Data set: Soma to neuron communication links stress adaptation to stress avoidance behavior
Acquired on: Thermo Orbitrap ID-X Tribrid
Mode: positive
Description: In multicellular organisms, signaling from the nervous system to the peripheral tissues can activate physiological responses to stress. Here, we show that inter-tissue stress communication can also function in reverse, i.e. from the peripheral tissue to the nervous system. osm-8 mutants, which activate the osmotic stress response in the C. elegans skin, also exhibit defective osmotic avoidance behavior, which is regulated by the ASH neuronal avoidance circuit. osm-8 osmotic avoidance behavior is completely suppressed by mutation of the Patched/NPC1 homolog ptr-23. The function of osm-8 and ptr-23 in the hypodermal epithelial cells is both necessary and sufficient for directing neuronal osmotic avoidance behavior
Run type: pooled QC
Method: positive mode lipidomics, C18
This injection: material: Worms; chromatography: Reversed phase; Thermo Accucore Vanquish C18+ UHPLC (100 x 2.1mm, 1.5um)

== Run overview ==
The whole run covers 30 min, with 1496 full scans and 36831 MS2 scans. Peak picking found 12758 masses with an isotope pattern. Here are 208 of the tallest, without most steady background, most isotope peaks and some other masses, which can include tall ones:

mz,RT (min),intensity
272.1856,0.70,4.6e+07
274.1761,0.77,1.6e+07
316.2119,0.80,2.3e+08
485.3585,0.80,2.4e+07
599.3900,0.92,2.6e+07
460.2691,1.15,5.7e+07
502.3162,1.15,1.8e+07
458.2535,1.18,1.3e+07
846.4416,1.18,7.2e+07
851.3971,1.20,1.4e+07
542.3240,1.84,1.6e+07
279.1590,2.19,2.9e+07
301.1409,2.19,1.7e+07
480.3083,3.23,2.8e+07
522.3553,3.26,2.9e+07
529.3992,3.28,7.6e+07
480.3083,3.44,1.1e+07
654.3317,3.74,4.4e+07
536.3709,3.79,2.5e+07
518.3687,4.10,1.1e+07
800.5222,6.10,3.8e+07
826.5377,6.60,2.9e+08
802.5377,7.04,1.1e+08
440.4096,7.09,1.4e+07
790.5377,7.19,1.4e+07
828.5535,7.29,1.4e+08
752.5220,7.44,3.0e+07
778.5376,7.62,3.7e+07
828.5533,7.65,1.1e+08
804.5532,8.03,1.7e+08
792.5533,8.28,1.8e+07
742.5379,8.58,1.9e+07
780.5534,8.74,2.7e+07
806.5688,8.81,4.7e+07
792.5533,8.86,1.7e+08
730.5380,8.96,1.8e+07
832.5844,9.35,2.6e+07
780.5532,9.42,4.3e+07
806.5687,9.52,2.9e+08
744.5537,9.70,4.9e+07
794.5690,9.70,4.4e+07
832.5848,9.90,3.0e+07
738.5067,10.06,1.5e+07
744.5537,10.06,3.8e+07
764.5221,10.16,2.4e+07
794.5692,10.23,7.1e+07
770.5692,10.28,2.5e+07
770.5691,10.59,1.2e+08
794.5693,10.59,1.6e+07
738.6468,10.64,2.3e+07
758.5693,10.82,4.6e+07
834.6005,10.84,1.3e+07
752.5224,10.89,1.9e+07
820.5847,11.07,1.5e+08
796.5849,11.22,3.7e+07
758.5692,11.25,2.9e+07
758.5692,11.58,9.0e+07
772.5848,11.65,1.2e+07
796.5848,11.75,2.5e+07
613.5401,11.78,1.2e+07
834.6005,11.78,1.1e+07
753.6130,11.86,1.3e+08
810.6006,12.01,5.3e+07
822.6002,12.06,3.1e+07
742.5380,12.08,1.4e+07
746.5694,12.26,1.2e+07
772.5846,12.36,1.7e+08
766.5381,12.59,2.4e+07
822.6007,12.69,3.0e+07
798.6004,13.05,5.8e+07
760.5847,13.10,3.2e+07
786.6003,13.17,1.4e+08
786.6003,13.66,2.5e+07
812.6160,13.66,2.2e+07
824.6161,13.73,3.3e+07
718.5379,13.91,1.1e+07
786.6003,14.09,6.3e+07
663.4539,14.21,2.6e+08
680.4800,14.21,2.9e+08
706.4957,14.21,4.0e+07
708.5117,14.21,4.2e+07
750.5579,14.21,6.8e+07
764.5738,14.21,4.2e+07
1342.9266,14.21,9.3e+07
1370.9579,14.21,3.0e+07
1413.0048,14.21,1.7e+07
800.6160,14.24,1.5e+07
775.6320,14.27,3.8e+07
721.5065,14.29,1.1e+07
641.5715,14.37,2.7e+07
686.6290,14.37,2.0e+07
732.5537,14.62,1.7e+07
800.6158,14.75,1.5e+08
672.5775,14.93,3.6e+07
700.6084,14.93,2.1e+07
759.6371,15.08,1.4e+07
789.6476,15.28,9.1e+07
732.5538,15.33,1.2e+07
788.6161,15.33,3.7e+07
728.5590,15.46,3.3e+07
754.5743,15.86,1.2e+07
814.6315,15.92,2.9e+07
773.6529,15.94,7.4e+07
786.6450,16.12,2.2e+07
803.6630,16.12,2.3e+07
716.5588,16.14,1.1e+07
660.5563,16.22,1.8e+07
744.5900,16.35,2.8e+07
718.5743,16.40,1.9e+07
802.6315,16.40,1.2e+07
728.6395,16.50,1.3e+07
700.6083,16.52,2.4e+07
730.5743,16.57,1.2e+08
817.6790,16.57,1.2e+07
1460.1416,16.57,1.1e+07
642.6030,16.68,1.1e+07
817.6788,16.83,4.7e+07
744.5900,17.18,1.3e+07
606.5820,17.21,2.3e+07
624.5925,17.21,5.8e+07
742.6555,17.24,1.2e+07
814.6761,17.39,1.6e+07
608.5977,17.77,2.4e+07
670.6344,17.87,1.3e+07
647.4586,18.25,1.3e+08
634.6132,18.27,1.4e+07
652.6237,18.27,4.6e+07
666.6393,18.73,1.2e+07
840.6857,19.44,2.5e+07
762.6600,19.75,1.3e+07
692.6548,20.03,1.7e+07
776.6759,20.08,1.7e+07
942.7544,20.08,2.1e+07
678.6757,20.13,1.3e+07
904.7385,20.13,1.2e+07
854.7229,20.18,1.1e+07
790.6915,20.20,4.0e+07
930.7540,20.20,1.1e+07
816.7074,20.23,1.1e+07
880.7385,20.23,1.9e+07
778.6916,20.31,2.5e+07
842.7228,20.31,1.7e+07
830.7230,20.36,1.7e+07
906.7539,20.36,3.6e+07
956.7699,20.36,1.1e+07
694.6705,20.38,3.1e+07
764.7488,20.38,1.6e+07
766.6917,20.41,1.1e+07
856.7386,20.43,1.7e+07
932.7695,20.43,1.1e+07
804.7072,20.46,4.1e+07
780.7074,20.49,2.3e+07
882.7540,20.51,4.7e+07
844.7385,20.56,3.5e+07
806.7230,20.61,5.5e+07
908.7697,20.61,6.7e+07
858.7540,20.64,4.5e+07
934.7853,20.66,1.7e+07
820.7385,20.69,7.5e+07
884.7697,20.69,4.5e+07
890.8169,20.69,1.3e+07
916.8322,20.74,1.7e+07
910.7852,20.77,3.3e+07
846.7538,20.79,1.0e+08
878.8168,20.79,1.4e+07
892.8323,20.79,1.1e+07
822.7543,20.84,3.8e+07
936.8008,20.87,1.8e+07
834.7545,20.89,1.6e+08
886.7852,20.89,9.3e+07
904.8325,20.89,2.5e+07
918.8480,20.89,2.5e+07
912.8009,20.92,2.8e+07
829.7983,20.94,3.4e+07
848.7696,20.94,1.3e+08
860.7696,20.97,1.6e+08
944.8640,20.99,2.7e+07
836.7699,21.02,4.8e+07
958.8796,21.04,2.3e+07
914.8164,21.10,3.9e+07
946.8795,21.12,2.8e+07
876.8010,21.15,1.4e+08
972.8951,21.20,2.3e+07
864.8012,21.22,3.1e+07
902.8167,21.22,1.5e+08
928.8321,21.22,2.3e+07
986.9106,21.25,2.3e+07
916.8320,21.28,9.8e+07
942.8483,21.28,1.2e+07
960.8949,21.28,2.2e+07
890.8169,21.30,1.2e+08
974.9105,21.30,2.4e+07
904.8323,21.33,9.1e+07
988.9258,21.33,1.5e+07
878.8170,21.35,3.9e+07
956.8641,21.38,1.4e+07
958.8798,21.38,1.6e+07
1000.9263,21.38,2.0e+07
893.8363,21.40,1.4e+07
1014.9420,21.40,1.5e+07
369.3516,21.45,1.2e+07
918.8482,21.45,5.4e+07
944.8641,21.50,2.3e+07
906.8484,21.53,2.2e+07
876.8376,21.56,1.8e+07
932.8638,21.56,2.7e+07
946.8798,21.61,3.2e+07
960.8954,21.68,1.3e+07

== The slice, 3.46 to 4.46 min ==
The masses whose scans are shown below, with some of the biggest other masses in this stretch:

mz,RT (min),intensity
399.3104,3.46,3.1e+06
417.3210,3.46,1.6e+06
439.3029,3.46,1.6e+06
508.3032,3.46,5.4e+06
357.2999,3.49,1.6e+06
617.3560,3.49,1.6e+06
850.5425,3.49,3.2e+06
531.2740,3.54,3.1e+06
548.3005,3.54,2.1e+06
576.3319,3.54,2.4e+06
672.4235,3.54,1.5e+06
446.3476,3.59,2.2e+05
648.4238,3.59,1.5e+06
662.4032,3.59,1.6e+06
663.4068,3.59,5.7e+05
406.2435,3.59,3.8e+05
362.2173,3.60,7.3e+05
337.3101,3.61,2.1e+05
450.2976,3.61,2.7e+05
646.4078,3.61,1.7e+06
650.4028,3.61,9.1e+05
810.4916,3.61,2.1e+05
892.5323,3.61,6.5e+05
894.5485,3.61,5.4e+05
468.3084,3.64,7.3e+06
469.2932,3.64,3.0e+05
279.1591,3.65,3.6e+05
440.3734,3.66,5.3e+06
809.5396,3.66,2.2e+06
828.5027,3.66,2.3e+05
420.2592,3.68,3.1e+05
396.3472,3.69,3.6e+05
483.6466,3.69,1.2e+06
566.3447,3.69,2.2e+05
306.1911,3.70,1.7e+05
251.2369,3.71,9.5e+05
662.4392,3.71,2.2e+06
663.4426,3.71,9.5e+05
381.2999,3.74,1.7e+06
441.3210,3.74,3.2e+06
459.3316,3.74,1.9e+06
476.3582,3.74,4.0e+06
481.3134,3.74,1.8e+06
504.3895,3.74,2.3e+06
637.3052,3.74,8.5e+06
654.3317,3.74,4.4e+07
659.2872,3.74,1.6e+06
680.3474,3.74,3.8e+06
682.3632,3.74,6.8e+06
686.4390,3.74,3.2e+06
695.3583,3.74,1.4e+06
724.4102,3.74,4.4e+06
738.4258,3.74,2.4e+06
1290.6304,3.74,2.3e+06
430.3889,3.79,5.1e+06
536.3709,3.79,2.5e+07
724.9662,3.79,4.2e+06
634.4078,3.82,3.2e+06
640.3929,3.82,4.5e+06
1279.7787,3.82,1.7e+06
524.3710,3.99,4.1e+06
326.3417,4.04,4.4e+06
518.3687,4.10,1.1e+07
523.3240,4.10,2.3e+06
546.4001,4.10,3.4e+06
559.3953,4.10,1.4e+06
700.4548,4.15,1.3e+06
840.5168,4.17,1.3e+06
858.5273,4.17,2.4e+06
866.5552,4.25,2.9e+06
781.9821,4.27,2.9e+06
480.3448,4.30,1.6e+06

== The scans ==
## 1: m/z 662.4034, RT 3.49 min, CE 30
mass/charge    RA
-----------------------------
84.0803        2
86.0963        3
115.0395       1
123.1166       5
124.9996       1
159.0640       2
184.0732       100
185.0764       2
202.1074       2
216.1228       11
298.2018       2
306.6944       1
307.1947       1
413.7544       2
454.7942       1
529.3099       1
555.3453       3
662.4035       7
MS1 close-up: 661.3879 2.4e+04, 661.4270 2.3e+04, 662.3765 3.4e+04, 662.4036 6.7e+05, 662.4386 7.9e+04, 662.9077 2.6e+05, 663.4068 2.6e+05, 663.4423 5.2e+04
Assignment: C33H61NO10P+; most likely C33H60NO10P as [M+H]+. No structure assigned. Confidence 0.87. Likely class: Glycerophospholipids.
Fragment ions: m/z 662.4035 precursor; m/z 216.1228 C10H18NO4+; m/z 184.0732 C5H15NO4P+; m/z 123.1166 C9H15+

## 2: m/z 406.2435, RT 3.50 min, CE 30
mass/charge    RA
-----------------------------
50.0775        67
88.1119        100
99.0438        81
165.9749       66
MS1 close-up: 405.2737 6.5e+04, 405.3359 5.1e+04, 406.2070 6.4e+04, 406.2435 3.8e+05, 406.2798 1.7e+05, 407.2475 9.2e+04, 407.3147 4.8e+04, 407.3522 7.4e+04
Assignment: Ion formula probably C19H36NO8+. Another ion of the same compound would help confirm this. Confidence 0.65.
Fragment ions: m/z 99.0438 C5H7O2+; m/z 88.1119 C5H14N+

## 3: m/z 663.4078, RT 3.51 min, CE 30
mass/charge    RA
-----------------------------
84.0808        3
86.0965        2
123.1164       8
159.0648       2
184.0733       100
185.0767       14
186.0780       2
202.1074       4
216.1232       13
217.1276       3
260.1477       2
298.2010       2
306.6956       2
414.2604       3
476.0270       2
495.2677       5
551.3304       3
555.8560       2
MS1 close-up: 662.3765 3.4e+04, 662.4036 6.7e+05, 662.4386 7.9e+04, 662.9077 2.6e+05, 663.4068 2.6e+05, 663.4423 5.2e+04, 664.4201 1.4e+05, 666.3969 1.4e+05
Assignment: Likely the lipid PS 27:2 (C33H60NO10P, [M+H]+). The selected precursor is its M+1 isotope peak. Confidence 0.76. The spectrum may be mixed.

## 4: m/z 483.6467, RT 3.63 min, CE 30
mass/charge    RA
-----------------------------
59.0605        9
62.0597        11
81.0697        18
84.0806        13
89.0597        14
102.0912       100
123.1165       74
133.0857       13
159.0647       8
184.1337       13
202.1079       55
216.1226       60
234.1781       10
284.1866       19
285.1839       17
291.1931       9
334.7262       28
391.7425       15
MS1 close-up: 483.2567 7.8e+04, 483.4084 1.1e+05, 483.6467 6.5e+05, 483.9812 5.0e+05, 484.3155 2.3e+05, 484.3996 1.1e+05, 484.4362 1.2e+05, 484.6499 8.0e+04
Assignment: Small ions: 159.0647 C7H11O4+, 133.0857 C6H13O3+, 123.1165 C9H15+, 102.0912 C5H12NO+, 89.0597 C4H9O2+, 84.0806 C5H10N+, 81.0697 C6H9+, 62.0597 C2H8NO+, 59.0605 C2H7N2+. The spectrum may be mixed.

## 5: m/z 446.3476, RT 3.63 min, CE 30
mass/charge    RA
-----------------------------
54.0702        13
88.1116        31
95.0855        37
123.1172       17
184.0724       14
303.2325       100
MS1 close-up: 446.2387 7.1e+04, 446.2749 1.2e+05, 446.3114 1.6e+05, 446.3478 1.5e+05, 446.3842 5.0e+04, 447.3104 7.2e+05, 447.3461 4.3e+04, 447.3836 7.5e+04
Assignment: Ion formula probably C24H48NO6+. Another ion of the same compound would help confirm this. Much of the strong signal is not assigned to this ion. The spectrum may be mixed.

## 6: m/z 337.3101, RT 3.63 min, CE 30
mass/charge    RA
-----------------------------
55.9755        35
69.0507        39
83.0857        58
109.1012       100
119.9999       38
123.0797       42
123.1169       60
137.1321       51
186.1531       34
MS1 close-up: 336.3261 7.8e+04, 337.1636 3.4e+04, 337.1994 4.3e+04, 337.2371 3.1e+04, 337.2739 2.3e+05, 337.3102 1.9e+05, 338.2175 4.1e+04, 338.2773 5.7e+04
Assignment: Tentatively the lipid FA 20:2 ethyl ester (C22H40O2, [M+H]+). Confidence 0.53. The spectrum may be mixed.
Fragment ions: m/z 137.1321 C10H17+; m/z 123.1169 C9H15+; m/z 123.0797 C8H11O+; m/z 109.1012 C8H13+; m/z 83.0857 C6H11+

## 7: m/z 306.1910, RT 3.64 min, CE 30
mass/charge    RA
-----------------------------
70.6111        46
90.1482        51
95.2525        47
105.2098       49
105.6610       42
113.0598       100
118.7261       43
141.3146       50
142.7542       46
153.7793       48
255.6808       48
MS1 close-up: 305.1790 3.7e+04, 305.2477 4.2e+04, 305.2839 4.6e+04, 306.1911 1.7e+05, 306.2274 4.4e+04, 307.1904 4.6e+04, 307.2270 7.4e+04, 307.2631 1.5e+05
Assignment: Ion formula C14H28NO6+; adduct and structure open. This scan alone may not settle the call. Much of the strong signal is not assigned to this ion.

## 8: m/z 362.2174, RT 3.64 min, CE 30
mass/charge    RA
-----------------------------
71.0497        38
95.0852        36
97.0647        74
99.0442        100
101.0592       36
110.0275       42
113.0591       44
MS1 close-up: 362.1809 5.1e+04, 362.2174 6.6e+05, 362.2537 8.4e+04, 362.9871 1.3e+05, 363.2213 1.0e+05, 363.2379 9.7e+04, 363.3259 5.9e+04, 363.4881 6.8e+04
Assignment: Ion formula C17H32NO7+; adduct and structure open. Confidence 0.97.
Candidates for C17H28O7 [M+NH4]+, with the chance of each: [6-oxo-6-(2-prop-2-enoyloxyethoxy)hexyl] 6-hydroxyhexanoate, C=CC(=O)OCCOC(=O)CCCCCOC(=O)CCCCCO 0.11; C=CC(=O)OCCCOC(C1COC(C)(C)O1)C1COC(C)(C)O1 0.04; something else 0.85
Fragment ions: m/z 113.0591 C6H9O2+; m/z 101.0592 C5H9O2+; m/z 99.0442 C5H7O2+; m/z 97.0647 C6H9O+; m/z 95.0852 C7H11+; m/z 71.0497 C4H7O+

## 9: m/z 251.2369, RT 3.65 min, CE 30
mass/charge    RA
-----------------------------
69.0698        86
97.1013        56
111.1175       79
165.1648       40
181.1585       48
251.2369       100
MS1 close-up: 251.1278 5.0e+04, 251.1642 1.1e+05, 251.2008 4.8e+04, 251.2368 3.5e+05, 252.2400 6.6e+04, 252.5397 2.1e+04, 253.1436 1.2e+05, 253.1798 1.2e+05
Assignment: Ion formula C17H31O+; adduct and structure open. Confidence 1.00.
Candidates for C17H30O [M+H]+, with the chance of each: bis(2,2-dimethylcyclohexyl)methanone, CC1(C)CCCCC1C(=O)C1CCCCC1(C)C 0.05; heptadecadienal, CCCCCC=CCC=CCCCCCCC=O 0.05; something else 0.90
Fragment ions: m/z 251.2369 precursor; m/z 181.1585 C12H21O+ (loss of C5H10); m/z 111.1175 C8H15+; m/z 97.1013 C7H13+; m/z 69.0698 C5H9+

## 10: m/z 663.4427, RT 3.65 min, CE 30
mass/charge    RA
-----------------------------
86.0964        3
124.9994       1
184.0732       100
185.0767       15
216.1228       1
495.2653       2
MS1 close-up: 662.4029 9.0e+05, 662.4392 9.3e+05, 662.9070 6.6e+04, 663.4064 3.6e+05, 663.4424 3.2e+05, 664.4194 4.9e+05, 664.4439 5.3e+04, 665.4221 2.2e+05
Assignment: Tentatively the lipid PS O-28:2 (C34H64NO9P, [M+H]+). The selected precursor is its M+1 isotope peak. Confidence 0.69. The spectrum may be mixed.

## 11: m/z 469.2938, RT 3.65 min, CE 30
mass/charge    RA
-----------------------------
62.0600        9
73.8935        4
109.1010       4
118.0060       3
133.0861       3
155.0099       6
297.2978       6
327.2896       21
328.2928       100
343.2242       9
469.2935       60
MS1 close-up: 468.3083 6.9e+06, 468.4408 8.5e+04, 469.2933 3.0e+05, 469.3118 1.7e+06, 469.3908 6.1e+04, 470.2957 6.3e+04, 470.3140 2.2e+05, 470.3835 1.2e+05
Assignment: Ion formula probably C27H42NaO5+. Another ion of the same compound would help confirm this. Much of the strong signal is not assigned to this ion. The spectrum may be mixed.

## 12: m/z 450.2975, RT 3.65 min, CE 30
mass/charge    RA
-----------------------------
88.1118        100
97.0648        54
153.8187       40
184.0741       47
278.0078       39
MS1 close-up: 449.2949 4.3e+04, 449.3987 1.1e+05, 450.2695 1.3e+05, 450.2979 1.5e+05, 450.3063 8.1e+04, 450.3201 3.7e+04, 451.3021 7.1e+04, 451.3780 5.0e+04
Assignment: Ion formula probably C22H45NO6P+. Another ion of the same compound would help confirm this. Confidence 0.63. The spectrum may be mixed.
Fragment ions: m/z 97.0648 C6H9O+; m/z 88.1118 C5H14N+

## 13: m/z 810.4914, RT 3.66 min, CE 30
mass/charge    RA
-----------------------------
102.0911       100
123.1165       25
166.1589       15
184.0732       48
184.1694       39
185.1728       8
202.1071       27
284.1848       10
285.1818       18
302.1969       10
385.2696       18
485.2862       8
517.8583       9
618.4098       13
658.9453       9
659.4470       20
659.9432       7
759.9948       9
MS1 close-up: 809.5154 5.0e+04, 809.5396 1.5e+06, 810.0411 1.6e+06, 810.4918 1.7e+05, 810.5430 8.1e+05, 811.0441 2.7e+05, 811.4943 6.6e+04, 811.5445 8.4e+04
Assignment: Small ions: 166.1589 C11H20N+, 123.1165 C9H15+, 102.0911 C5H12NO+. The spectrum may be mixed.

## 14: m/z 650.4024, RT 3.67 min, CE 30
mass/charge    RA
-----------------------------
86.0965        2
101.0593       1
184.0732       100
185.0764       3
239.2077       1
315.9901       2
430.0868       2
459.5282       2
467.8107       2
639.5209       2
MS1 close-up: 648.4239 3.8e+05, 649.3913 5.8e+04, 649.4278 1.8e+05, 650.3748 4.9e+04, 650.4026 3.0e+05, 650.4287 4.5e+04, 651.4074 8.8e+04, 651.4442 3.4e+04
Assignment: Likely the lipid PC 24:2;O2 (C32H61NO10P, [M]+). Confidence 0.89.
Fragment ions: m/z 184.0732 C5H15NO4P+

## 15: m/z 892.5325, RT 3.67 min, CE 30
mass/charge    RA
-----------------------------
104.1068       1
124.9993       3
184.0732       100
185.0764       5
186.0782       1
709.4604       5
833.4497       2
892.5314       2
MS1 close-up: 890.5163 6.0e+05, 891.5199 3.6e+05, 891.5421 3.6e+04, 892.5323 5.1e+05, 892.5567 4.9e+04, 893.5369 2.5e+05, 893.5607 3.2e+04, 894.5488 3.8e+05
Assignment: Ion formula probably C46H80NNaO12P+. Another ion of the same compound would help confirm this. Confidence 0.75.
Fragment ions: m/z 892.5314 precursor; m/z 709.4604 C34H71NaO11P+

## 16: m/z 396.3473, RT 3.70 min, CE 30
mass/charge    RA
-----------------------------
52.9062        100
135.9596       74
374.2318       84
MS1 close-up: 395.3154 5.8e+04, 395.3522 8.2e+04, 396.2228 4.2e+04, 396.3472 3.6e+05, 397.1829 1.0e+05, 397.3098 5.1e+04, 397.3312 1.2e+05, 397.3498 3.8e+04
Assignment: Ion formula probably C24H46NO3+. This scan alone may not settle the call. Much of the strong signal is not assigned to this ion.

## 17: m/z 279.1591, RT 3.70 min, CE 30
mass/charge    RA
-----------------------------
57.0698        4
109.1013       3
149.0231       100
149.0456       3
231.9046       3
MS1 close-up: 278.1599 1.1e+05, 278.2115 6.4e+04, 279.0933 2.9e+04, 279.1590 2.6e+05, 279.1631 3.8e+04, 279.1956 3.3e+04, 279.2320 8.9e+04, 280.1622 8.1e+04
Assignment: C16H23O4+; most likely C16H22O4 as [M+H]+. No structure assigned. Confidence 0.75.
Candidates for C16H22O4 [M+H]+, with the chance of each: Dibutyl phthalate, CCCCOC(=O)c1ccccc1C(=O)OCCCC 0.32; Diisobutyl phthalate, CC(C)COC(=O)c1ccccc1C(=O)OCC(C)C 0.05; Octyl hydrogen phthalate, CCCCCCCCOC(=O)c1ccccc1C(=O)O 0.03; something else 0.60
Fragment ions: m/z 149.0231 C8H5O3+

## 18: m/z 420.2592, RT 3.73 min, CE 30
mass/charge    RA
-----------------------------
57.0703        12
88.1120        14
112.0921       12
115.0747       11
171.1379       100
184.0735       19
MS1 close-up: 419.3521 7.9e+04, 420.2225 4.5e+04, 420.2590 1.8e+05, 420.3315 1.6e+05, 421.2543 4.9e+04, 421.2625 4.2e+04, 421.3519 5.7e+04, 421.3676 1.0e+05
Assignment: Ion formula probably C20H38NO8+. Another ion of the same compound would help confirm this. Confidence 0.70. The spectrum may be mixed.
Fragment ions: m/z 171.1379 C10H19O2+; m/z 115.0747 C6H11O2+; m/z 88.1120 C5H14N+; m/z 57.0703 C4H9+

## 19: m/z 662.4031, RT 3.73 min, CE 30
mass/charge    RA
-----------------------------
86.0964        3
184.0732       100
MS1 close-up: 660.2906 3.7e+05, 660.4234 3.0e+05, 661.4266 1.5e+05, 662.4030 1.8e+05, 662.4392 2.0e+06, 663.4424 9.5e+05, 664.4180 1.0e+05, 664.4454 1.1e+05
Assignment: C33H61NO10P+; most likely C33H60NO10P as [M+H]+. No structure assigned. Confidence 0.90. Likely class: Glycerophospholipids. The spectrum may be mixed.
Fragment ions: m/z 184.0732 C5H15NO4P+

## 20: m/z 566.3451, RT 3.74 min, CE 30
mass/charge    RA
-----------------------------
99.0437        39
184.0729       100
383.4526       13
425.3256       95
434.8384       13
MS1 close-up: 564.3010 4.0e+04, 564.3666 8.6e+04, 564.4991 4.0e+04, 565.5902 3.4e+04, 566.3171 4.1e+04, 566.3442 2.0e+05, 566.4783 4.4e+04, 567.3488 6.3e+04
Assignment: Ion formula probably C27H53NO9P+. Confidence 0.67. Likely class: Glycerophospholipids.
Fragment ions: m/z 425.3256 C25H45O5+; m/z 184.0729 C5H15NO4P+; m/z 99.0437 C5H7O2+

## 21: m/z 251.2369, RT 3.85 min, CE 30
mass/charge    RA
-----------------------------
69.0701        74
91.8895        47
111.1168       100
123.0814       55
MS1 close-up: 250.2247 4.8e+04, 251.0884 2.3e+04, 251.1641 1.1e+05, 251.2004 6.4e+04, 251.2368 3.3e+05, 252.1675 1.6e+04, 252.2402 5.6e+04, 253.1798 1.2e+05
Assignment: Ion formula C17H31O+; adduct and structure open. Confidence 0.97.
Candidates for C17H30O [M+H]+, with the chance of each: 2-(3,5-dimethylcyclohexyl)-4-propan-2-ylcyclohexan-1-one, CC1CC(C)CC(C2CC(C(C)C)CCC2=O)C1 0.05; 2-(3-ethylcyclohexyl)-4-propylcyclohexan-1-one, CCCC1CCC(=O)C(C2CCCC(CC)C2)C1 0.04; something else 0.91
Fragment ions: m/z 111.1168 C8H15+; m/z 69.0701 C5H9+

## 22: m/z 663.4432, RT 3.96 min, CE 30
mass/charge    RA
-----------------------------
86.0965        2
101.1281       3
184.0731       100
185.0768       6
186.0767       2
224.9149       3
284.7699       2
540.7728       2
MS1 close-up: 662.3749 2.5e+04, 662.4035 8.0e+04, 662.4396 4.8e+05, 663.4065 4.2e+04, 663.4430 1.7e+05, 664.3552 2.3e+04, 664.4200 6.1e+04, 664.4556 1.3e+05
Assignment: Tentatively the lipid PS O-28:2 (C34H64NO9P, [M+H]+). The selected precursor is its M+1 isotope peak. Confidence 0.69.

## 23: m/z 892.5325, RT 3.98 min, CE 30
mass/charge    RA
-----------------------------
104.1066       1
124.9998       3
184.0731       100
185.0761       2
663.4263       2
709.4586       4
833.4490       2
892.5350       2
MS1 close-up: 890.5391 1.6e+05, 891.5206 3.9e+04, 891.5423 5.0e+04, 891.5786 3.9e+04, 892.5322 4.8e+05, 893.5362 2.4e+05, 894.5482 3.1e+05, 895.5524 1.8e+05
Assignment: Ion formula probably C46H80NNaO12P+. Another ion of the same compound would help confirm this. Confidence 0.74.

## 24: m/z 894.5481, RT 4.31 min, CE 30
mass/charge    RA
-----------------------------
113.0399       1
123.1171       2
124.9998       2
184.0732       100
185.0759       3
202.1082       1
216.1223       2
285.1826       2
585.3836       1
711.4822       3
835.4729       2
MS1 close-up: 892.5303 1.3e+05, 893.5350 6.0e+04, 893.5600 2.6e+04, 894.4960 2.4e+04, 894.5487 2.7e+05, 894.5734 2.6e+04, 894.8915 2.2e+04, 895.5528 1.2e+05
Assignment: Ion formula probably C48H81NO12P+. This scan alone may not settle the call. Confidence 0.70.
Fragment ions: m/z 184.0732 C5H15NO4P+

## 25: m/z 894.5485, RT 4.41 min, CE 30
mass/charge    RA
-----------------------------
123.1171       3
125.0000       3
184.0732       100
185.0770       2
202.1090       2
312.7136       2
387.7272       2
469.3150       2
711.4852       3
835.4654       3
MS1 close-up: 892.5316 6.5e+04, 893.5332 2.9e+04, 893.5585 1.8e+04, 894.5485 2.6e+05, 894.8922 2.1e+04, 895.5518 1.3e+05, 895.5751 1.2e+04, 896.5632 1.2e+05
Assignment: Ion formula probably C48H81NO12P+. This scan alone may not settle the call. Confidence 0.74.
Fragment ions: m/z 184.0732 C5H15NO4P+

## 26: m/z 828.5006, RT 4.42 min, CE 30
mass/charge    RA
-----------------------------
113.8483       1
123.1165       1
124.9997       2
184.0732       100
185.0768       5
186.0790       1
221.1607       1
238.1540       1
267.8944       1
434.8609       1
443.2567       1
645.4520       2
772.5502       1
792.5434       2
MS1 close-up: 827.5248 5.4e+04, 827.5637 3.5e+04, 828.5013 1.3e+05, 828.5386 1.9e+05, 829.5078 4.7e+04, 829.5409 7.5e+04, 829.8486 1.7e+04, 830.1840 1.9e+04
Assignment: Ion formula probably C41H76NNaO12P+. Another ion of the same compound would help confirm this. Confidence 0.68. The spectrum may be mixed.

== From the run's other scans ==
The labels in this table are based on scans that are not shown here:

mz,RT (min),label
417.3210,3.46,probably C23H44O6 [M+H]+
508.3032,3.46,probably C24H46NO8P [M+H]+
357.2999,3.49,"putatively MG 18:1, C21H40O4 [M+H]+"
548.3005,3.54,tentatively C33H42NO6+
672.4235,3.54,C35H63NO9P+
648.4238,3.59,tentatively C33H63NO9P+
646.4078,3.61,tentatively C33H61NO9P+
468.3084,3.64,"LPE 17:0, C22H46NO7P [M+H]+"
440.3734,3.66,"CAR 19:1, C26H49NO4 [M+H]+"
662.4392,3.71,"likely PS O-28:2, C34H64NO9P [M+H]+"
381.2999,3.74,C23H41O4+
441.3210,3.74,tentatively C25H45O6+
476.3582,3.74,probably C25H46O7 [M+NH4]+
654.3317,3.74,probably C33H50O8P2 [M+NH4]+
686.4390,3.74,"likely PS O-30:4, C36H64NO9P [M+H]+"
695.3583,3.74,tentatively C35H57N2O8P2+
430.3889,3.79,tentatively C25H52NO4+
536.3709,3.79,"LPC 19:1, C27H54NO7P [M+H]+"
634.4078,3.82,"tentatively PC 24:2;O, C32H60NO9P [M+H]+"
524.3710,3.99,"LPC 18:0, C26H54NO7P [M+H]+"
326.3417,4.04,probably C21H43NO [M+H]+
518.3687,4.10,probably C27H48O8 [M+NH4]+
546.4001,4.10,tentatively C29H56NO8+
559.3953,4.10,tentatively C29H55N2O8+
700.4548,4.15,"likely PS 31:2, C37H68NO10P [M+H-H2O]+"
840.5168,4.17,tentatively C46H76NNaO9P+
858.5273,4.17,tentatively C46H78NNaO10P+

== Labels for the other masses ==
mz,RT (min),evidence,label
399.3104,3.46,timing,probably [M+H-H2O]+ of the molecule that gives 417.3210 (C23H44O6)
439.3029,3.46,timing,probably [M+Na]+ of the molecule that gives 417.3210 (C23H44O6)
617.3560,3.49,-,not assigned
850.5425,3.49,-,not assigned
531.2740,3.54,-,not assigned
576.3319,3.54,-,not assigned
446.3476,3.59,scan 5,tentatively C24H48NO6+ (the spectrum may be mixed)
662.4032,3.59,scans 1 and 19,probably C33H60NO10P [M+H]+
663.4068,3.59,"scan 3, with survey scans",probably an isotope peak of 662.4032
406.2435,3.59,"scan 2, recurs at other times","tentatively C19H36NO8+ (perhaps background, or a peak's tail)"
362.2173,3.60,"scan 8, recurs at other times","C17H32NO7+ (perhaps background, or a peak's tail)"
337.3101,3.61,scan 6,"tentatively FA 20:2 ethyl ester, C22H40O2 [M+H]+ (the spectrum may be mixed)"
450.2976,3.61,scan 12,tentatively C22H45NO6P+ (the spectrum may be mixed)
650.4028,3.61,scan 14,"likely PC 24:2;O2, C32H61NO10P [M]+"
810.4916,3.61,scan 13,not assigned
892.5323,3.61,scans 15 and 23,tentatively C46H80NNaO12P+
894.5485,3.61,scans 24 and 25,tentatively C48H81NO12P+
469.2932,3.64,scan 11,tentatively C27H42NaO5+ (the spectrum may be mixed)
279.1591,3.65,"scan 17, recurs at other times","probably C16H22O4 [M+H]+ (perhaps background, or a peak's tail)"
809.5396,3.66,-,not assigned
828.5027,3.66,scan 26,tentatively C41H76NNaO12P+ (the spectrum may be mixed)
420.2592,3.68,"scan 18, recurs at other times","tentatively C20H38NO8+ (the spectrum may be mixed) (perhaps background, or a peak's tail)"
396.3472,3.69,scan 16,tentatively C24H46NO3+ (the spectrum may be mixed)
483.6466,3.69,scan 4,not assigned
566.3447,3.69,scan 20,tentatively C27H53NO9P+
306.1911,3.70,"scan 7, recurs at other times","probably C14H28NO6+ (the spectrum may be mixed) (perhaps background, or a peak's tail)"
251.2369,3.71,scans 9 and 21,C17H31O+
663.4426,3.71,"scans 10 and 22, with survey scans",probably an isotope peak of 662.4392
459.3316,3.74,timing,probably [M+H]+ of the molecule that gives 476.3582 (C25H46O7)
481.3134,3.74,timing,probably [M+Na]+ of the molecule that gives 476.3582 (C25H46O7)
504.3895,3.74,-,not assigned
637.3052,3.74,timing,probably [M+H]+ of the molecule that gives 654.3317 (C33H50O8P2)
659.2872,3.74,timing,probably [M+Na]+ of the molecule that gives 654.3317 (C33H50O8P2)
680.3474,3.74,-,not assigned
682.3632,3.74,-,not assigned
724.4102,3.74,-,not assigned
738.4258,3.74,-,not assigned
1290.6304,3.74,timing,probably [2M+NH4]+ of the molecule that gives 654.3317 (C33H50O8P2)
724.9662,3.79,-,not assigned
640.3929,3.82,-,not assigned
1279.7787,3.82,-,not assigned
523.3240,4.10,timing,probably [M+Na]+ of the molecule that gives 518.3687 (C27H48O8)
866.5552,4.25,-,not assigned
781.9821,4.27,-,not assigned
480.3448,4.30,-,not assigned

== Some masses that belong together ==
- At 3.46 min, 3 masses probably come from one molecule, C23H44O6: 417.3210 [M+H]+, 439.3029 [M+Na]+ and 399.3104 [M+H-H2O]+.
- At 3.74 min, 4 masses probably come from one molecule, C33H50O8P2: 654.3317 [M+NH4]+, 637.3052 [M+H]+, 659.2872 [M+Na]+ and 1290.6304 [2M+NH4]+.
- At 3.74 min, 3 masses probably come from one molecule, C25H46O7: 476.3582 [M+NH4]+, 459.3316 [M+H]+ and 481.3134 [M+Na]+.
- At 4.10 min, 2 masses probably come from one molecule, C27H48O8: 518.3687 [M+NH4]+ and 523.3240 [M+Na]+.